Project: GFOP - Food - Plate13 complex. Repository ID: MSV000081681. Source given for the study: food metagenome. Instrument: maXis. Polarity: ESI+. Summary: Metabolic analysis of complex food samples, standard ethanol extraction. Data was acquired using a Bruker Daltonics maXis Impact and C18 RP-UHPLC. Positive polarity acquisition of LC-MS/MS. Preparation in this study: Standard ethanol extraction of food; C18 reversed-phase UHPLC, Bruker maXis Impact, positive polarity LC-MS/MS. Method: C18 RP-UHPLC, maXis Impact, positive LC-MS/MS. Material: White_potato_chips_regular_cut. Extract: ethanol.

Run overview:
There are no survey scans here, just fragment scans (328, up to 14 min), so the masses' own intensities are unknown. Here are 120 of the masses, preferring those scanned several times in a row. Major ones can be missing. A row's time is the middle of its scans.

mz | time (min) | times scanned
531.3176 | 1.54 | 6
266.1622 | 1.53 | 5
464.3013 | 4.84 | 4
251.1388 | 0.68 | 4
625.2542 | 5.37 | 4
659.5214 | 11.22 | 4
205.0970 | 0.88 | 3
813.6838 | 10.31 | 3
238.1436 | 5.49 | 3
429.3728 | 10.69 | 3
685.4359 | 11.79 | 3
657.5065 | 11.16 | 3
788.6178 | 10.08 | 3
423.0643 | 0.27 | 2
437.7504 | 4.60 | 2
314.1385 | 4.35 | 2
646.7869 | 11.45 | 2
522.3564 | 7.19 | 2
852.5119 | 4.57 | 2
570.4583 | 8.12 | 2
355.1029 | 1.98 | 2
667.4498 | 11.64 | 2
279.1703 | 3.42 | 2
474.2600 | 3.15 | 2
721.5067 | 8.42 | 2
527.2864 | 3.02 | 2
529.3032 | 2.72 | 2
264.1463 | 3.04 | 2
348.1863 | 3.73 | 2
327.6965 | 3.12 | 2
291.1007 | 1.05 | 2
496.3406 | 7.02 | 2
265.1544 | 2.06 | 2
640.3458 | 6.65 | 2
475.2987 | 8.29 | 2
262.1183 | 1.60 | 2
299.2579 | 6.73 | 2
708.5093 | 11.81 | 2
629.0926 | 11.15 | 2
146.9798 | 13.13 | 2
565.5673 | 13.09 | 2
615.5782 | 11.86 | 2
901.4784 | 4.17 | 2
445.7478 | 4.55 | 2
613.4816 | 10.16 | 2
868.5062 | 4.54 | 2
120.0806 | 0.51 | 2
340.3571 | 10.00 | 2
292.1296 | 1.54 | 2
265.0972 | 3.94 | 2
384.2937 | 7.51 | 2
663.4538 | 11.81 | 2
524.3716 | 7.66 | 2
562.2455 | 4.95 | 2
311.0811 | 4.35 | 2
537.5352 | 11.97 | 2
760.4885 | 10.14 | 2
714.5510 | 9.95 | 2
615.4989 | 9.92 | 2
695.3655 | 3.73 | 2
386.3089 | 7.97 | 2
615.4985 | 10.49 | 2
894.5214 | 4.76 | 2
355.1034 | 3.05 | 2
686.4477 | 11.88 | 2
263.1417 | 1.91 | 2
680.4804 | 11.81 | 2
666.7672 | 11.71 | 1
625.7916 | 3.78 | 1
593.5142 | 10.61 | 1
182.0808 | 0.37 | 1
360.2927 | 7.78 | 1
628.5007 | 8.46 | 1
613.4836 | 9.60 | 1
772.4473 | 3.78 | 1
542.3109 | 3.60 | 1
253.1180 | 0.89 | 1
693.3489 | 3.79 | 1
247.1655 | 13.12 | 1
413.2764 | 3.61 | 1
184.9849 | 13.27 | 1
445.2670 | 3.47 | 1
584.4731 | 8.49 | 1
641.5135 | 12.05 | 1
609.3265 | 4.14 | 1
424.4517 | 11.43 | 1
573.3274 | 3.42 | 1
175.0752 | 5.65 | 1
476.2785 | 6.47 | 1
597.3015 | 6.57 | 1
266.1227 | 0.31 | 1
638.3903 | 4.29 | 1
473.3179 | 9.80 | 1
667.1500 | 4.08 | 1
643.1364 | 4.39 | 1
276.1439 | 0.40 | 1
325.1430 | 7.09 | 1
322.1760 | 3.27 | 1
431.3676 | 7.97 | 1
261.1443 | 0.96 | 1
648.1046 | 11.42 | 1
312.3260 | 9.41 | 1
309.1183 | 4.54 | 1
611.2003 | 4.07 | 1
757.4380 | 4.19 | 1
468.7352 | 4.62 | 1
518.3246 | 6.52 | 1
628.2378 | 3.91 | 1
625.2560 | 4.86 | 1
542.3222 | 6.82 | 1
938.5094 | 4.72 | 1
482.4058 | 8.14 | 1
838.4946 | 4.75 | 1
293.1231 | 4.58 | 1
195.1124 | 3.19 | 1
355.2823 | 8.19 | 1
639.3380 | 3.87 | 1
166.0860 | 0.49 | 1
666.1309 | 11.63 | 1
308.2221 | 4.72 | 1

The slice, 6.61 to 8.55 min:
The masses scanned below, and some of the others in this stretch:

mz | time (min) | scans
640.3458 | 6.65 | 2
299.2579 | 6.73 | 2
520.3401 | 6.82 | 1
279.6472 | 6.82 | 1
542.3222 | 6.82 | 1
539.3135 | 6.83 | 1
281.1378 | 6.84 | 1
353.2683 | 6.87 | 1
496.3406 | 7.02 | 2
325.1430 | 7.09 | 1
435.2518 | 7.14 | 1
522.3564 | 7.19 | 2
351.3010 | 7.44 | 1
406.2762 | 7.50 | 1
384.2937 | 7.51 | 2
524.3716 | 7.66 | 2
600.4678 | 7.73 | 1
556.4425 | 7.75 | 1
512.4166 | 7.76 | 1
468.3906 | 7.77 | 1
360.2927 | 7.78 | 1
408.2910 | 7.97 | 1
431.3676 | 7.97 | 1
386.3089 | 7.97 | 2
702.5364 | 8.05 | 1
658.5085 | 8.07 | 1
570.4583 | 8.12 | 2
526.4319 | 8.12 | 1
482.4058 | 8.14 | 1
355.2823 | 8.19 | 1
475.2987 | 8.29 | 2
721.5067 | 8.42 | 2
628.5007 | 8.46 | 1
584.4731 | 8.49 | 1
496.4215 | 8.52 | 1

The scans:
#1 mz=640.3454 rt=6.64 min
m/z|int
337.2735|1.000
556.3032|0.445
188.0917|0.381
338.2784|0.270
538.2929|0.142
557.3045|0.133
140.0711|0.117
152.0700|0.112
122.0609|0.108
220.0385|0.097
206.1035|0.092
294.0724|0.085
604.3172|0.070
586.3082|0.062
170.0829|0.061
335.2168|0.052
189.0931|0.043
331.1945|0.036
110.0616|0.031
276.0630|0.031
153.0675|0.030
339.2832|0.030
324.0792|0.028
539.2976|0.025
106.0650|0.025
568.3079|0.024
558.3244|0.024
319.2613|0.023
Likely formula C29H54NO12P ([M+H]+, ion C29H55NO12P+). (p = 0.98). Class: Glycerophospholipids.
Possible structures for C29H54NO12P [M+H]+ (probability):
- CCCCCC=CCC=CCCCCCCCC(=O)OCC(O)COP(=O)(O)OCCNCC1(O)OCC(O)C(O)C1O 0.44
- CCCCCC=CCC=CCCCCCCCC(=O)OC(CO)COP(=O)(O)OCCNCC1(O)OCC(O)C(O)C1O 0.27
- Hexosyl LPE 18:2, CCCCCC=CCC=CCCCCCCCC(=O)OC(CO)COP(=O)(O)OCCNC1OC(CO)C(O)C(O)C1O 0.06
- something else 0.23
Assigned peaks:
- 140.0711 C7H10NO2+
- 152.0700 C8H10NO2+
- 188.0917 C8H14NO4+
- 294.0724 C10H17NO7P+
- 337.2735 C21H37O3+
- 538.2929 C28H45NO7P+
- 556.3032 C28H47NO8P+

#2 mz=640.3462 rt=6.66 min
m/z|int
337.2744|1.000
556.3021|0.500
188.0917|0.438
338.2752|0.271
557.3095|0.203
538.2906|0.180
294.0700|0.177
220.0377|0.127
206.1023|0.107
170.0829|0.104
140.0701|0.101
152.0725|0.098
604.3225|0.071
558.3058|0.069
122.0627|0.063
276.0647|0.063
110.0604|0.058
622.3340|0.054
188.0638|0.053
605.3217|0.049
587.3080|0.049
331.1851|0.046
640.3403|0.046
Likely formula C29H54NO12P ([M+H]+, ion C29H55NO12P+). (p = 0.97). Class: Glycerophospholipids.
Possible structures for C29H54NO12P [M+H]+ (probability):
- CCCCCC=CCC=CCCCCCCCC(=O)OCC(O)COP(=O)(O)OCCNCC1(O)OCC(O)C(O)C1O 0.44
- CCCCCC=CCC=CCCCCCCCC(=O)OC(CO)COP(=O)(O)OCCNCC1(O)OCC(O)C(O)C1O 0.27
- Hexosyl LPE 18:2, CCCCCC=CCC=CCCCCCCCC(=O)OC(CO)COP(=O)(O)OCCNC1OC(CO)C(O)C(O)C1O 0.06
- something else 0.23
Assigned peaks:
- 110.0604 C6H8NO+
- 140.0701 C7H10NO2+
- 188.0917 C8H14NO4+
- 206.1023 C8H16NO5+
- 220.0377 C7H11NO5P+
- 276.0647 C17H10NO3+
- 337.2744 C21H37O3+
- 538.2906 C28H45NO7P+
- 556.3021 C28H47NO8P+
- 557.3095 C25H50O11P+ (C4H5NO lost)
- 604.3225 C29H51NO10P+ (2 H2O lost)
- 622.3340 C29H53NO11P+ (H2O lost)
- 640.3403 precursor

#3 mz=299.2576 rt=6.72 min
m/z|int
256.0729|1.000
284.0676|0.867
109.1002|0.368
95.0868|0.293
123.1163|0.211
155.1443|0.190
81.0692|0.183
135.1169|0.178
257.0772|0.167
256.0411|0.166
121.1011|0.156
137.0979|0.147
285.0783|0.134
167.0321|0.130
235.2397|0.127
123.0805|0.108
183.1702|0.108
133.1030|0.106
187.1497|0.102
Likely formula C18H34O3 ([M+H]+, ion C18H35O3+).

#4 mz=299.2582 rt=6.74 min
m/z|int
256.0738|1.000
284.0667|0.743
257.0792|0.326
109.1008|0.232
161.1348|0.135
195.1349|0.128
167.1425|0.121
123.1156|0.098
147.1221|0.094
Best ion formula, uncertain: C18H35O3+. This scan alone may not settle the call.

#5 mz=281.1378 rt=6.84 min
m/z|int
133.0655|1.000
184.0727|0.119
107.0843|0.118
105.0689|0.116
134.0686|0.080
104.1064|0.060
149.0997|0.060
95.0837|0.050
Likely formula C15H20O5 ([M+H]+, ion C15H21O5+). (p = 0.78).
Assigned peaks:
- 105.0689 C8H9+ (C7H12O5 lost)
- 133.0655 C9H9O+ (C6H12O4 lost)

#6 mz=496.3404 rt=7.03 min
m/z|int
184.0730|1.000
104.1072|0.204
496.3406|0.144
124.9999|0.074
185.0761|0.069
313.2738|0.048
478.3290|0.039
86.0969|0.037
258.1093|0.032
Fragments are those of a lysophosphatidylcholine. Mass fits LPC 16:0, C24H50NO7P, as [M+H]+.
Assigned peaks:
- 104.1072 C5H14NO+
- 124.9999 C2H6O4P+
- 184.0730 C5H15NO4P+
- 313.2738 C19H37O3+ (C5H14NO4P lost)
- 496.3406 precursor

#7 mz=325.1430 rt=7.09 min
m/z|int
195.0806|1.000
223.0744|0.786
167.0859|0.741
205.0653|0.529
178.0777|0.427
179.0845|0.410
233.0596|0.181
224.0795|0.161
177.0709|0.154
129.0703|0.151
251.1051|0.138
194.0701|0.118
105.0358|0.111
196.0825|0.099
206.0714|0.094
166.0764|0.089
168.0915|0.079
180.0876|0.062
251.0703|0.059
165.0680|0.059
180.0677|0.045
Likely formula C20H20O4 ([M+H]+, ion C20H21O4+). (p = 0.95).
Possible structures for C20H20O4 [M+H]+ (probability):
- diethyl (E)-2,3-diphenylbut-2-enedioate, CCOC(=O)C(=C(C(=O)OCC)c1ccccc1)c1ccccc1 0.34
- something else 0.66
Assigned peaks:
- 129.0703 C10H9+ (C10H12O4 lost)
- 167.0859 C13H11+ (C7H10O4 lost)
- 178.0777 C14H10+•
- 179.0845 C14H11+ (C6H10O4 lost)
- 195.0806 C14H11O+ (C6H10O3 lost)
- 205.0653 C15H9O+ (C5H12O3 lost)
- 223.0744 C15H11O2+ (C5H10O2 lost)
- 251.0703 C16H11O3+ (C4H10O lost)
- 251.1051 C17H15O2+ (C3H6O2 lost)

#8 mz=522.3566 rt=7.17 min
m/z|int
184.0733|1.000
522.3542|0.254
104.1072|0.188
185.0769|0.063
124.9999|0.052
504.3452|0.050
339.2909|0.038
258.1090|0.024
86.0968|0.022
Level 3: LPC 18:1 | C26H52NO7P | [M+H]+. Double-bond position and branching are not determined.
Assigned peaks:
- 104.1072 C5H14NO+
- 124.9999 C2H6O4P+
- 184.0733 C5H15NO4P+
- 504.3452 C26H51NO6P+ (H2O lost)
- 522.3542 precursor

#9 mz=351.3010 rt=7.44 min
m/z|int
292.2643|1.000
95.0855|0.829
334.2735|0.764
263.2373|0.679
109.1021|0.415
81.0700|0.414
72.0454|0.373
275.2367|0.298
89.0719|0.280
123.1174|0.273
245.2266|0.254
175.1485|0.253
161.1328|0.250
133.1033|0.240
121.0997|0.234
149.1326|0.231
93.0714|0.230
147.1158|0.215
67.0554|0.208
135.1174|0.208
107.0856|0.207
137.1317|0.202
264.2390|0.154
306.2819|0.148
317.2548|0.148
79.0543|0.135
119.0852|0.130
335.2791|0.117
Best ion formula, uncertain: C21H39N2O2+. (p = 0.57).
Assigned peaks:
- 79.0543 C6H7+
- 81.0700 C6H9+
- 95.0855 C7H11+
- 107.0856 C8H11+
- 119.0852 C9H11+
- 123.1174 C9H15+
- 135.1174 C10H15+
- 137.1317 C10H17+
- 147.1158 C11H15+
- 149.1326 C11H17+
- 161.1328 C12H17+ (C9H22N2O2 lost)
- 175.1485 C13H19+ (C8H20N2O2 lost)
- 245.2266 C18H29+ (C3H10N2O2 lost)
- 263.2373 C18H31O+ (C3H8N2O lost)
- 275.2367 C19H31O+ (C2H8N2O lost)
- 292.2643 C19H34NO+ (C2H5NO lost)
- 334.2735 C21H36NO2+ (NH3 lost)

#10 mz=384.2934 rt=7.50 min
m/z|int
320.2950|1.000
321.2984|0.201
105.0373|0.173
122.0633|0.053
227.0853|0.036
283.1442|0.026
Best ion formula, uncertain: C22H42NO2S+. (p = 0.58).
Assigned peaks:
- 105.0373 C4H9OS+
- 122.0633 C4H12NOS+
- 320.2950 C21H38NO+ (CH4OS lost)

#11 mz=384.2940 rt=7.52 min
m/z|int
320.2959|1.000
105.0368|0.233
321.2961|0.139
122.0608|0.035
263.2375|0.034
Best ion formula, uncertain: C22H42NO2S+. (p = 0.58).
Assigned peaks:
- 105.0368 C4H9OS+
- 320.2959 C21H38NO+ (CH4OS lost)

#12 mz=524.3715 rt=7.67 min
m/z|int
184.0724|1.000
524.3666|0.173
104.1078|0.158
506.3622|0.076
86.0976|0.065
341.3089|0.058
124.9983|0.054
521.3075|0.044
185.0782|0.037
lysophosphatidylcholine; LPC 18:0; C26H54NO7P; [M+H]+.
Assigned peaks:
- 104.1078 C5H14NO+
- 184.0724 C5H15NO4P+
- 506.3622 C26H53NO6P+ (H2O lost)
- 524.3666 precursor

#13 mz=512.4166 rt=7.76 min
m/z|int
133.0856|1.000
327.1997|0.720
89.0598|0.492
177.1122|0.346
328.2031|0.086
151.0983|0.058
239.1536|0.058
Likely formula C26H54O8 ([M+NH4]+, ion C26H58NO8+). (p = 0.95). Class: Organooxygen compounds.
Assigned peaks:
- 89.0598 C4H9O2+
- 133.0856 C6H13O3+
- 177.1122 C8H17O4+
- 327.1997 C14H31O8+ (C12H27N lost)

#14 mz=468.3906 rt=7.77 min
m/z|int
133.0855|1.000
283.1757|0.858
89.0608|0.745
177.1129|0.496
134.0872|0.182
Likely formula C24H50O7 ([M+NH4]+, ion C24H54NO7+). (p = 0.99). Class: Organooxygen compounds.
Possible structures for C24H50O7 [M+NH4]+ (probability):
- Hexaethylene glycol monododecyl ether, CCCCCCCCCCCCOCCOCCOCCOCCOCCOCCO 0.46
- something else 0.54
Assigned peaks:
- 283.1757 C12H27O7+ (C12H27N lost)

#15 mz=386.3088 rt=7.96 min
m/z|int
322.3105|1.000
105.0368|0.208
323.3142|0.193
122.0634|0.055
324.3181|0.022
Likely formula C22H43NO2S ([M+H]+, ion C22H44NO2S+). (p = 0.82).
Possible structures for C22H43NO2S [M+H]+ (probability):
- CCCCCCCCC=CCCCCCCCC(=O)NCCCS(C)=O (in silico) 0.19
- something else 0.81
Assigned peaks:
- 105.0368 C4H9OS+
- 122.0634 C4H12NOS+
- 322.3105 C21H40NO+ (CH4OS lost)

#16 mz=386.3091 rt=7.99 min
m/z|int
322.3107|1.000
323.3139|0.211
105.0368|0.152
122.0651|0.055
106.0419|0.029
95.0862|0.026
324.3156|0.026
Likely formula C22H43NO2S ([M+H]+, ion C22H44NO2S+). (p = 0.82).
Possible structures for C22H43NO2S [M+H]+ (probability):
- CCCCCCCCC=CCCCCCCCC(=O)NCCCS(C)=O (in silico) 0.19
- something else 0.81
Assigned peaks:
- 105.0368 C4H9OS+
- 322.3107 C21H40NO+ (CH4OS lost)

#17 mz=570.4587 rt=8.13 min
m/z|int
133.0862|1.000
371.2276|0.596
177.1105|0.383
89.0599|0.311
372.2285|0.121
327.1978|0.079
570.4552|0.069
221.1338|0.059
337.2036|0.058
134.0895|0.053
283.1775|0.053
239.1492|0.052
Likely formula C29H60O9 ([M+NH4]+, ion C29H64NO9+). (p = 0.94). Class: Organooxygen compounds.
Possible structures for C29H60O9 [M+NH4]+ (probability):
- CCCCCCCCCCCC(C)OCCOCCOCCOCCOCCOCCOCCOCCO 0.26
- CCCCCCCCCCCCCOCCOCCOCCOCCOCCOCCOCCOCCO 0.14
- CCCCCCCCCCC(CC)OCCOCCOCCOCCOCCOCCOCCOCCO (in silico) 0.04
- CCCCCCC(CCCCCC)OCCOCCOCCOCCOCCOCCOCCOCCO (in silico) 0.03
- something else 0.53
Assigned peaks:
- 89.0599 C4H9O2+
- 133.0862 C6H13O3+
- 239.1492 C10H23O6+
- 371.2276 C16H35O9+ (C13H29N lost)
- 570.4552 precursor

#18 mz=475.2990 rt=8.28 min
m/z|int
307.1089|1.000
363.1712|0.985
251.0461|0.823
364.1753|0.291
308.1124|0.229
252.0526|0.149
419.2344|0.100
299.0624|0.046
Likely formula C28H43O4P ([M+H]+, ion C28H44O4P+). (p = 0.90). Class: Organic phosphoric acids and derivatives.
Assigned peaks:
- 251.0461 C12H12O4P+
- 307.1089 C16H20O4P+ (C12H24 lost)
- 363.1712 C20H28O4P+ (C8H16 lost)
- 419.2344 C24H36O4P+ (C4H8 lost)

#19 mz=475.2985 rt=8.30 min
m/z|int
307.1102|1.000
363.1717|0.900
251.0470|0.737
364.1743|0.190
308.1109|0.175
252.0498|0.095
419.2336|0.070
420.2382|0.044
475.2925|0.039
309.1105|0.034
Likely formula C28H43O4P ([M+H]+, ion C28H44O4P+). (p = 0.90). Class: Organic phosphoric acids and derivatives.
Assigned peaks:
- 251.0470 C12H12O4P+
- 307.1102 C16H20O4P+ (C12H24 lost)
- 363.1717 C20H28O4P+ (C8H16 lost)
- 419.2336 C24H36O4P+ (C4H8 lost)
- 475.2925 precursor

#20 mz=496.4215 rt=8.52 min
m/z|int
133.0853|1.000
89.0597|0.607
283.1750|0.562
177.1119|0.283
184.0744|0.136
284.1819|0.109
Likely formula C26H54O7 ([M+NH4]+, ion C26H58NO7+). (p = 0.90). Class: Organooxygen compounds.
Assigned peaks:
- 283.1750 C12H27O7+

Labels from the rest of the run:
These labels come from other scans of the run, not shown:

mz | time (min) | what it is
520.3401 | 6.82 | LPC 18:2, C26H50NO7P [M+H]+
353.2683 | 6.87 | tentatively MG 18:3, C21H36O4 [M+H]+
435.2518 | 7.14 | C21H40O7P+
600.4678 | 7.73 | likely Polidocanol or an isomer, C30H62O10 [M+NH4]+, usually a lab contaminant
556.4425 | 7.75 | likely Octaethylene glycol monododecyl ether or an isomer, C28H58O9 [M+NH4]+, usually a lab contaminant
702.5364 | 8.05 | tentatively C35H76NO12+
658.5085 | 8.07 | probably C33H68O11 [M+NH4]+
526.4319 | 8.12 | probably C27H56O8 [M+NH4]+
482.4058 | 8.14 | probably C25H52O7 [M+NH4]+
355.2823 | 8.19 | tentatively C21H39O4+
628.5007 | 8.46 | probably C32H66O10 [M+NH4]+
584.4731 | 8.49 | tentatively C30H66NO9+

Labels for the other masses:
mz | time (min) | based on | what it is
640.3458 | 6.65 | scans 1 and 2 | probably C29H54NO12P [M+H]+
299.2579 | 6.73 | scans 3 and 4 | probably C18H34O3 [M+H]+
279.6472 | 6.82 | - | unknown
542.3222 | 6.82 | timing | probably [M+Na]+ of the molecule that gives 520.3401 (LPC 18:2)
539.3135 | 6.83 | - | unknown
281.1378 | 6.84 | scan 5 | probably C15H20O5 [M+H]+
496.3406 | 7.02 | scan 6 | LPC 16:0, C24H50NO7P [M+H]+
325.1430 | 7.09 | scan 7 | probably C20H20O4 [M+H]+
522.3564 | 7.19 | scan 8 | LPC 18:1, C26H52NO7P [M+H]+
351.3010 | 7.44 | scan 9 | tentatively C21H39N2O2+
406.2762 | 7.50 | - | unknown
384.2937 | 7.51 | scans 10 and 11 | tentatively C22H42NO2S+
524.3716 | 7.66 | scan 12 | LPC 18:0, C26H54NO7P [M+H]+
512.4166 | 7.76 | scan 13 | probably C26H54O8 [M+NH4]+
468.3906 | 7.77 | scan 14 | probably C24H50O7 [M+NH4]+
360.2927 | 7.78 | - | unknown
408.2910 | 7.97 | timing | probably [M+Na]+ of the molecule that gives 386.3089 (C22H43NO2S)
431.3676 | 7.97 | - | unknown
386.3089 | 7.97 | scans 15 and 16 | probably C22H43NO2S [M+H]+
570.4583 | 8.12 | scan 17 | probably C29H60O9 [M+NH4]+
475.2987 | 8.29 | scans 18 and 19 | probably C28H43O4P [M+H]+
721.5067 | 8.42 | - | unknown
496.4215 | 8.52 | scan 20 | probably C26H54O7 [M+NH4]+

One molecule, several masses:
- At 6.82 min, 2 masses probably come from one molecule, LPC 18:2 (C26H50NO7P): 520.3401 [M+H]+ and 542.3222 [M+Na]+.
- At 7.97 min, 2 masses probably come from one molecule, C22H43NO2S: 386.3089 [M+H]+ and 408.2910 [M+Na]+.